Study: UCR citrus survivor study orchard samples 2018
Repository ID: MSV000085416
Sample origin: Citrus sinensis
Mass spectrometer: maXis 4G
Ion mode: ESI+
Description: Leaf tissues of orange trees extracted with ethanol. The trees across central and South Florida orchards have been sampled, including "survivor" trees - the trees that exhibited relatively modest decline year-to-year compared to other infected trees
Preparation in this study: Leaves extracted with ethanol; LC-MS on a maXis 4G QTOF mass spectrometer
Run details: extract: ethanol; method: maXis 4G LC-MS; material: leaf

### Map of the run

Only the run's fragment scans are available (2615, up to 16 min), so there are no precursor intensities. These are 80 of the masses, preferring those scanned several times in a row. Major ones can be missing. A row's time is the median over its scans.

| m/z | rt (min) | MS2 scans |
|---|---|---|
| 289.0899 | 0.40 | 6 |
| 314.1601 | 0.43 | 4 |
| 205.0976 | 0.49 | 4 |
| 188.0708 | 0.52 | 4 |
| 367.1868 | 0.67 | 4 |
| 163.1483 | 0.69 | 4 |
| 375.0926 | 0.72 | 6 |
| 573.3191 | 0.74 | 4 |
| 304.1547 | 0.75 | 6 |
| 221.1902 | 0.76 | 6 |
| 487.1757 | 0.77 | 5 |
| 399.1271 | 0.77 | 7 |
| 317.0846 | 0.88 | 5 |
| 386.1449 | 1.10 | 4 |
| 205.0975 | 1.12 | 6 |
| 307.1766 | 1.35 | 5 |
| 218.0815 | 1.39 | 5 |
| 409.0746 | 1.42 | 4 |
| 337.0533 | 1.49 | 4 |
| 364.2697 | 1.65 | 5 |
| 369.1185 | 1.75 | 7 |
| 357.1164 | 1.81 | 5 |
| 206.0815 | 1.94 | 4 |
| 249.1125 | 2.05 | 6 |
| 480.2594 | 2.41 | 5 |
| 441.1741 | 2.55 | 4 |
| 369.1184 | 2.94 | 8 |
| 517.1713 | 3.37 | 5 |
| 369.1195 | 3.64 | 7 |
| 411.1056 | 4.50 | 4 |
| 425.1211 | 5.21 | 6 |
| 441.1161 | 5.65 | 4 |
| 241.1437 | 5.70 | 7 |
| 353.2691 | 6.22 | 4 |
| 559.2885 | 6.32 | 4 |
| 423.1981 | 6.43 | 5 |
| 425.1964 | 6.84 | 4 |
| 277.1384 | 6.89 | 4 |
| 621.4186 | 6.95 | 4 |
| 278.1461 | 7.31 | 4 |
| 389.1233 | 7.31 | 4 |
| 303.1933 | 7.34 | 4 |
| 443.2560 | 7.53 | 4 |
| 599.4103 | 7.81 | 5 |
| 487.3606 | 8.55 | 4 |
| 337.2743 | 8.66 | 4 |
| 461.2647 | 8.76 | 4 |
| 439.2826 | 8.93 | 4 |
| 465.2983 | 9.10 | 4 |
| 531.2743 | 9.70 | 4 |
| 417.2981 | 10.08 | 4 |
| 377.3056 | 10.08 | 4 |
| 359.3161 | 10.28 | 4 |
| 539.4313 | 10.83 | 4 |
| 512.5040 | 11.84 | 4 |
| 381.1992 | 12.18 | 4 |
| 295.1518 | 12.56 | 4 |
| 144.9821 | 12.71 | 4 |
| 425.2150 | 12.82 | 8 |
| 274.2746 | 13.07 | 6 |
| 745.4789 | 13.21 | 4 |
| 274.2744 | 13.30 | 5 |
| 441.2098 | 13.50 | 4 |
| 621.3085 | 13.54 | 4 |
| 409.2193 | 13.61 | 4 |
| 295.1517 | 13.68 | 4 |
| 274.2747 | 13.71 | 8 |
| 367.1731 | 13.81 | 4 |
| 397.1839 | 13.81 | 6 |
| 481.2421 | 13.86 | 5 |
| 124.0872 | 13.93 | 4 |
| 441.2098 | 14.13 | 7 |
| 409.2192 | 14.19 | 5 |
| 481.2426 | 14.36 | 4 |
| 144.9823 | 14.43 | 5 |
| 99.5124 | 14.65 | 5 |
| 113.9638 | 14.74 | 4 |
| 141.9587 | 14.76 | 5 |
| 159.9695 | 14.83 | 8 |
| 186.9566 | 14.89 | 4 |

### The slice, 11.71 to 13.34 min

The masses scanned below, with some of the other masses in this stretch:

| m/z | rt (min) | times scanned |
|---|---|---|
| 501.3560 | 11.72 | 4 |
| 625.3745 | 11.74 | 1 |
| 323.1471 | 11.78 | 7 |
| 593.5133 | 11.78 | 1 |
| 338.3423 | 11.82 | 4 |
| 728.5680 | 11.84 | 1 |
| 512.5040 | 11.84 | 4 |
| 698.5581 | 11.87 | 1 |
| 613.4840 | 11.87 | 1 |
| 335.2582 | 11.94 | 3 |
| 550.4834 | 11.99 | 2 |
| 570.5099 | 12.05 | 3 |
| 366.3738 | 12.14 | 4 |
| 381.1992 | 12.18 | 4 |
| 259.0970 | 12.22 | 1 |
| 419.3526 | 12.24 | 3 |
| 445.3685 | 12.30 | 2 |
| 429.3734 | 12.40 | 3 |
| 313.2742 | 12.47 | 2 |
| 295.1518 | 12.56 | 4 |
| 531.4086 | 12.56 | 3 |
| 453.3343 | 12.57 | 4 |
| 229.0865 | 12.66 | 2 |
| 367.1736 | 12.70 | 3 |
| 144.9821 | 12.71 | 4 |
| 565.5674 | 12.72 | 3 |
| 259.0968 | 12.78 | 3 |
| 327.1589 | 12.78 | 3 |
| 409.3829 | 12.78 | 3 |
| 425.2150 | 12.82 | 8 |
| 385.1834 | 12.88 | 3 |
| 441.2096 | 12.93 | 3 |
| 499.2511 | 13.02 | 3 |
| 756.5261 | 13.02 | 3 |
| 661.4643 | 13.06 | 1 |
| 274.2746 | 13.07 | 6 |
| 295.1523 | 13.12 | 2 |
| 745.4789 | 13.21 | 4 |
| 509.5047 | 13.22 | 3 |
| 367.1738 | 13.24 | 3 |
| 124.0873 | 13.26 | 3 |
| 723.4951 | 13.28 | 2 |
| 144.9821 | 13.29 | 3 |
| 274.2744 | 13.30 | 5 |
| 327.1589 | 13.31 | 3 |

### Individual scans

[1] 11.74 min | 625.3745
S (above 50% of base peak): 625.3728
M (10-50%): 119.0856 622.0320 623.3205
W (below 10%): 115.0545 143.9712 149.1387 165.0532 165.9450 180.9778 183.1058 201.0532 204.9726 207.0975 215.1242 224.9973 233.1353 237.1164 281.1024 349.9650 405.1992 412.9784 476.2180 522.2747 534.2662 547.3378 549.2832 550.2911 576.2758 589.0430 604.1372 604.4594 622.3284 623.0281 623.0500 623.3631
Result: Small ions: 119.0856 C9H11+, 115.0545 C9H7+.

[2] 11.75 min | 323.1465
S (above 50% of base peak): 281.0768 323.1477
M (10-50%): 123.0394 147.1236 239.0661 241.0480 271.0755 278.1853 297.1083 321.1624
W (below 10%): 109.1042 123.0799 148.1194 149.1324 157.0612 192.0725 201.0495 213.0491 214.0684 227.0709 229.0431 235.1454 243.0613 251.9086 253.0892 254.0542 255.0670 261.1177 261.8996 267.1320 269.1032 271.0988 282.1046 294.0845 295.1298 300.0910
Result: Small ions: 157.0612 C6H9N2O3+, 149.1324 C11H17+, 147.1236 C5H15N4O+.

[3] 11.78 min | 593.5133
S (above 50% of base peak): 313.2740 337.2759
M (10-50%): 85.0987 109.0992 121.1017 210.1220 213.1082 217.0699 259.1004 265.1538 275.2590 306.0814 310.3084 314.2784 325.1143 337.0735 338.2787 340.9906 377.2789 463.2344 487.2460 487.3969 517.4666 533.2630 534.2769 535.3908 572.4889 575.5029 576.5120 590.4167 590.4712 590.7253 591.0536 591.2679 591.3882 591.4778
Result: Tentative composition C37H69O5+.

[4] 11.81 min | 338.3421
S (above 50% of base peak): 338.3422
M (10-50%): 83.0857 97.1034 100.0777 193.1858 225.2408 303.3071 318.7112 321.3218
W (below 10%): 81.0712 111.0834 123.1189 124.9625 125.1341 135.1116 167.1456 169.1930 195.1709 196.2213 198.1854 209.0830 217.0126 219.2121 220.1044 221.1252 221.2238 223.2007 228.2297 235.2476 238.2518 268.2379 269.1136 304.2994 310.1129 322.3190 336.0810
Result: Tentative composition C22H44NO+.

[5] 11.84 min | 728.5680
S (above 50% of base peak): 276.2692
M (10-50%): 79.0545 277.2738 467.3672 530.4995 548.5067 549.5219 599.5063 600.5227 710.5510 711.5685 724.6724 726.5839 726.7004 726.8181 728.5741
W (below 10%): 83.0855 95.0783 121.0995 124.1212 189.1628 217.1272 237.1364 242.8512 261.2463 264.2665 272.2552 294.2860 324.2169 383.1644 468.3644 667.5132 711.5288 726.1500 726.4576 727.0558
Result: Probably HexCer 35:2;O3, C41H77NO9, as [M+H]+.

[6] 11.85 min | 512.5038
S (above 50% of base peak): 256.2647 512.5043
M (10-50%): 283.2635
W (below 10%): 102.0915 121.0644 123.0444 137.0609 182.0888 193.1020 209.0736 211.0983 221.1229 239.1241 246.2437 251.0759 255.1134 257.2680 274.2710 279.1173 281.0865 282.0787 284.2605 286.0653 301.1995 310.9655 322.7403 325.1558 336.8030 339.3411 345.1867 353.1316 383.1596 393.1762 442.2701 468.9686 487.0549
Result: Ion formula C32H66NO3+; adduct and structure open.

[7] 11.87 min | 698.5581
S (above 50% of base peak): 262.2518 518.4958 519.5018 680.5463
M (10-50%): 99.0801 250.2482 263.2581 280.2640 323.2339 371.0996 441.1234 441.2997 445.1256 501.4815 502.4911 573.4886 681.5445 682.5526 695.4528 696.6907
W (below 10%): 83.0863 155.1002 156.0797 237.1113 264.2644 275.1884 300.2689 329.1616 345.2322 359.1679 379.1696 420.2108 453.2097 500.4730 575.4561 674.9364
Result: Ion formula C40H76NO8+; adduct and structure open.

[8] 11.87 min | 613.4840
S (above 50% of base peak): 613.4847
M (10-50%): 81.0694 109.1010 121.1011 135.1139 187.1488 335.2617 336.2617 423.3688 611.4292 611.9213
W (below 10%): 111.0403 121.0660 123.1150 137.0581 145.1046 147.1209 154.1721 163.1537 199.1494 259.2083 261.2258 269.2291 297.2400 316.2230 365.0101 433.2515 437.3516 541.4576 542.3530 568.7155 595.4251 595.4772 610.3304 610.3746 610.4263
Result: Tentative composition C39H65O5+.

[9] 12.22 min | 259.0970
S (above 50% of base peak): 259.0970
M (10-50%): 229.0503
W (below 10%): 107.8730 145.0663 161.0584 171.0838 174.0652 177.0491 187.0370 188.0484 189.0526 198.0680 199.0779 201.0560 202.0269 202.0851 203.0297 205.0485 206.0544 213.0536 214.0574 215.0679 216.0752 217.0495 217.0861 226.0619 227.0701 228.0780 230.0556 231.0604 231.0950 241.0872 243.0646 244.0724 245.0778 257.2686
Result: Ion C15H15O4+, likely [M+H]+ of C15H14O4; structure open. Estimated probability 0.90. Class: Coumarins and derivatives.
Peak formulas, by exact mass: 217.0495 C12H9O4+; 217.0861 C13H13O3+; 227.0701 C14H11O3+; 229.0503 C13H9O4+; 243.0646 C14H11O4+; 244.0724 C14H12O4+•; 259.0970 C15H15O4+ precursor
Possible structures for C15H14O4 [M+H]+ (probability): Xanthoxyletin, COc1c2c(cc3oc(=O)ccc13)OC(C)(C)C=C2 (0.24); 5-Methoxyseselin, COc1cc2c(c3oc(=O)ccc13)C=CC(C)(C)O2 (0.07); none of these (0.69)

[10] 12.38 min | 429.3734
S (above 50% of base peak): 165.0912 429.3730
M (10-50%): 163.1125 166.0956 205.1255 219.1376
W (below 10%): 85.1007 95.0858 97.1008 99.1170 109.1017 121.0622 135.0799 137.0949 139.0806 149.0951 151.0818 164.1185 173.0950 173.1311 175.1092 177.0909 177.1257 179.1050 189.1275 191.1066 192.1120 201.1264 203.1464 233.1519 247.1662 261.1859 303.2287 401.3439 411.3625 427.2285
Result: Ion formula C29H49O2+; adduct and structure open. Estimated probability 0.98. Class: Prenol lipids.
Peak formulas, by exact mass: 163.1125 C11H15O+; 165.0912 C10H13O2+; 177.0909 C11H13O2+; 189.1275 C13H17O+; 191.1066 C12H15O2+; 219.1376 C14H19O2+; 261.1859 C17H25O2+; 411.3625 C29H47O+; 429.3730 C29H49O2+ precursor
Possible structures for C29H48O2 [M+H]+ (probability): Cc1c(C)c2c(c(C)c1O)CCC(C)(C=CCC(C)CCCC(C)CCCC(C)C)O2 (0.26); none of these (0.74)

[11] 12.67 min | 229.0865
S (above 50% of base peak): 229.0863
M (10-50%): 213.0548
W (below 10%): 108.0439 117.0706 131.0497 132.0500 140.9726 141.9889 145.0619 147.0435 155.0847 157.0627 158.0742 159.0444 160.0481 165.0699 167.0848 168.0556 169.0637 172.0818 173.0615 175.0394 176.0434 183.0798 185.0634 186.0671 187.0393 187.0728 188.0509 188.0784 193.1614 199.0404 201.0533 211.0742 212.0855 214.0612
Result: Ion C14H13O3+, likely [M+H]+ of C14H12O3; structure open. Estimated probability 0.94.
Peak formulas, by exact mass: 117.0706 C9H9+; 131.0497 C9H7O+; 147.0435 C9H7O2+; 155.0847 C12H11+; 159.0444 C10H7O2+; 165.0699 C13H9+; 167.0848 C13H11+; 175.0394 C10H7O3+; 183.0798 C13H11O+; 186.0671 C12H10O2+•; 187.0393 C11H7O3+; 213.0548 C13H9O3+; 229.0863 C14H13O3+ precursor
Possible structures for C14H12O3 [M+H]+ (probability): Seselin, CC1(C)C=Cc2c(ccc3ccc(=O)oc23)O1 (0.19); Xanthyletin, CC1(C)C=Cc2cc3ccc(=O)oc3cc2O1 (0.11); none of these (0.70)

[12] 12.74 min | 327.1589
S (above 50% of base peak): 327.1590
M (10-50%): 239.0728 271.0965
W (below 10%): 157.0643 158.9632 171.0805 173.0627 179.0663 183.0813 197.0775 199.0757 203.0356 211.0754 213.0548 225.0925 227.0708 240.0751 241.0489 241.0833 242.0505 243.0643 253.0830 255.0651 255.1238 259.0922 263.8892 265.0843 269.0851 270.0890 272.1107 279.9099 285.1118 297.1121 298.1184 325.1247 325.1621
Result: Ion C20H23O4+, likely [M+H]+ of C20H22O4; structure open. Estimated probability 0.95.
Peak formulas, by exact mass: 157.0643 C11H9O+; 171.0805 C12H11O+; 183.0813 C13H11O+; 199.0757 C13H11O2+; 211.0754 C14H11O2+; 213.0548 C13H9O3+; 227.0708 C14H11O3+; 241.0489 C14H9O4+; 243.0643 C14H11O4+; 255.0651 C15H11O4+; 270.0890 C16H14O4+•; 271.0965 C16H15O4+; 285.1118 C17H17O4+; 297.1121 C18H17O4+; 327.1590 C20H23O4+ precursor
Possible structures for C20H22O4 [M+H]+ (probability): Dentatin, C=CC(C)(C)c1c2c(c(OC)c3ccc(=O)oc13)C=CC(C)(C)O2 (0.29); C=CC(C)(C)c1c(OC)c2c(c3ccc(=O)oc13)OC(C)(C)C=C2 (0.17); none of these (0.54)

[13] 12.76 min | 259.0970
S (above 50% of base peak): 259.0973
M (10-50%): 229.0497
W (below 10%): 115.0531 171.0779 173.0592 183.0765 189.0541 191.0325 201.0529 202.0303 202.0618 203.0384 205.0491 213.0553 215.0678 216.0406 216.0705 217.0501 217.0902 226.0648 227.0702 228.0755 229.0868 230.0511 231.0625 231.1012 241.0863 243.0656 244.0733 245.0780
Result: Ion formula C15H15O4+; adduct and structure open. Estimated probability 1.00. Class: Coumarins and derivatives.
Peak formulas, by exact mass: 173.0592 C11H9O2+; 189.0541 C11H9O3+; 205.0491 C11H9O4+; 213.0553 C13H9O3+; 217.0501 C12H9O4+; 227.0702 C14H11O3+; 229.0497 C13H9O4+; 229.0868 C14H13O3+; 241.0863 C15H13O3+; 243.0656 C14H11O4+; 244.0733 C14H12O4+•; 259.0973 C15H15O4+ precursor

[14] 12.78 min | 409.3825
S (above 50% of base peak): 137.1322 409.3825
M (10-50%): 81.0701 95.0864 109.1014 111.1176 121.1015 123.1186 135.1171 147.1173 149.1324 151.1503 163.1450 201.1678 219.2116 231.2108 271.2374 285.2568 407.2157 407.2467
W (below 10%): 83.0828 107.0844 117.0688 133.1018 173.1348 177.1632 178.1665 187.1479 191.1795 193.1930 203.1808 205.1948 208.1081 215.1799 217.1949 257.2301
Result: Ion formula C30H49+; adduct and structure open. Estimated probability 1.00.
Peak formulas, by exact mass: 81.0701 C6H9+; 95.0864 C7H11+; 109.1014 C8H13+; 111.1176 C8H15+; 121.1015 C9H13+; 133.1018 C10H13+; 135.1171 C10H15+; 137.1322 C10H17+; 147.1173 C11H15+; 149.1324 C11H17+; 177.1632 C13H21+; 187.1479 C14H19+; 191.1795 C14H23+; 205.1948 C15H25+; 215.1799 C16H23+; 217.1949 C16H25+; 219.2116 C16H27+; 231.2108 C17H27+; 285.2568 C21H33+; 409.3825 C30H49+ precursor

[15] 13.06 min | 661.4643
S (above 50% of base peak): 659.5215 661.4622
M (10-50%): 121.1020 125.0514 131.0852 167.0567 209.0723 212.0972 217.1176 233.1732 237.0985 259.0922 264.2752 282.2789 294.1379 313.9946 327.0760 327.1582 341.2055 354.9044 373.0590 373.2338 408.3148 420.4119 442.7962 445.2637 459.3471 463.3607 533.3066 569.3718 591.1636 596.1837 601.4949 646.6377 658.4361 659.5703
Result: Small ions: 167.0567 C6H7N4O2+, 131.0852 C10H11+.

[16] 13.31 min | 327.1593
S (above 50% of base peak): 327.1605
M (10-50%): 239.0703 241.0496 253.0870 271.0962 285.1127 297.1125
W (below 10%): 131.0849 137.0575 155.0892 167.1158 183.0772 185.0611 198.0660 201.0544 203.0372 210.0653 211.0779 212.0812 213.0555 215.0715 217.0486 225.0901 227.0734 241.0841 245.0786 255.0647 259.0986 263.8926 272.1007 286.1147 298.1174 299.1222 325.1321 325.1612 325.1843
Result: Ion C20H23O4+, likely [M+H]+ of C20H22O4; structure open. Estimated probability 0.96.
Peak formulas, by exact mass: 131.0849 C10H11+; 201.0544 C12H9O3+; 213.0555 C13H9O3+; 217.0486 C12H9O4+; 225.0901 C15H13O2+; 239.0703 C15H11O3+; 241.0496 C14H9O4+; 255.0647 C15H11O4+; 271.0962 C16H15O4+; 285.1127 C17H17O4+; 297.1125 C18H17O4+; 327.1605 C20H23O4+ precursor
Possible structures for C20H22O4 [M+H]+ (probability): Dentatin, C=CC(C)(C)c1c2c(c(OC)c3ccc(=O)oc13)C=CC(C)(C)O2 (0.29); C=CC(C)(C)c1c(OC)c2c(c3ccc(=O)oc13)OC(C)(C)C=C2 (0.17); none of these (0.54)

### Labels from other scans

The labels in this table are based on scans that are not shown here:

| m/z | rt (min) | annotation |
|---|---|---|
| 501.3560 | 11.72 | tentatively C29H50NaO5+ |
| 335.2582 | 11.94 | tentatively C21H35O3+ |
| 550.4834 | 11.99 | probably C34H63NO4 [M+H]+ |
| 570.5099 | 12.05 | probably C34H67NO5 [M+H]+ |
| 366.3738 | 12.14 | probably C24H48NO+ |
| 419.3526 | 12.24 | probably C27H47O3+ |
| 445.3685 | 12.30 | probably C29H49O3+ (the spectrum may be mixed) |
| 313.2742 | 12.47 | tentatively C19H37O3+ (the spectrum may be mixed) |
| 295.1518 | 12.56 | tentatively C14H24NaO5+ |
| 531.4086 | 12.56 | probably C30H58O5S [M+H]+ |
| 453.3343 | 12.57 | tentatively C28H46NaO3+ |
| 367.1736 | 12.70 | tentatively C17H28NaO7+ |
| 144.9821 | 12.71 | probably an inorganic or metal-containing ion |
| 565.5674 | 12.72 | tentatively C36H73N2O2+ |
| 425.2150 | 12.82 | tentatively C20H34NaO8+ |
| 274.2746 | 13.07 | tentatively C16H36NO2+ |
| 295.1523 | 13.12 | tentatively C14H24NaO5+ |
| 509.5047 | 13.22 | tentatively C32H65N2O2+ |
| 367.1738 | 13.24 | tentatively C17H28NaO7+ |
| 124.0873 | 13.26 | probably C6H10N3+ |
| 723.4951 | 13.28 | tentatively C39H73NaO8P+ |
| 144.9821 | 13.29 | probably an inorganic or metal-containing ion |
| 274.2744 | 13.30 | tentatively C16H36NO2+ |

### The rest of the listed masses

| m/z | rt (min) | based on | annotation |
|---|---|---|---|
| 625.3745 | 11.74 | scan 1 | unassigned |
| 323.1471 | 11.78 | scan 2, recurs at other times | unassigned (perhaps background, or a peak's tail) |
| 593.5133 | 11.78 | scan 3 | tentatively C37H69O5+ |
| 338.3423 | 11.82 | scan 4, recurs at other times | tentatively C22H44NO+ (perhaps background, or a peak's tail) |
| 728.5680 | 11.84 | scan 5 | likely HexCer 35:2;O3, C41H77NO9 [M+H]+ |
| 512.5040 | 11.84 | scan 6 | probably C32H66NO3+ |
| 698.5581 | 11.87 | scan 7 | probably C40H76NO8+ |
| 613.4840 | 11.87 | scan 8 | tentatively C39H65O5+ |
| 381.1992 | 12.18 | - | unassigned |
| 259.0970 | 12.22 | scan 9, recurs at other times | probably C15H14O4 [M+H]+ (perhaps background, or a peak's tail) |
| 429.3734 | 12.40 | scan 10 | C29H49O2+ |
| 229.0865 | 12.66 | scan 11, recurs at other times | probably C14H12O3 [M+H]+ (perhaps background, or a peak's tail) |
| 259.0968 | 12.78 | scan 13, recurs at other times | C15H15O4+ (perhaps background, or a peak's tail) |
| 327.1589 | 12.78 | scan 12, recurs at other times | probably C20H22O4 [M+H]+ (perhaps background, or a peak's tail) |
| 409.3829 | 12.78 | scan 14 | C30H49+ |
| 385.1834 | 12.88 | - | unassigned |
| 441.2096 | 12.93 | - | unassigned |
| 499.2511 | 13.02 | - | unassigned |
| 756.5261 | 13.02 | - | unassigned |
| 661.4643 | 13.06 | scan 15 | unassigned |
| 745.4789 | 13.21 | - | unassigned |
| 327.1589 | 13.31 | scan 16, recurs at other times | probably C20H22O4 [M+H]+ (perhaps background, or a peak's tail) |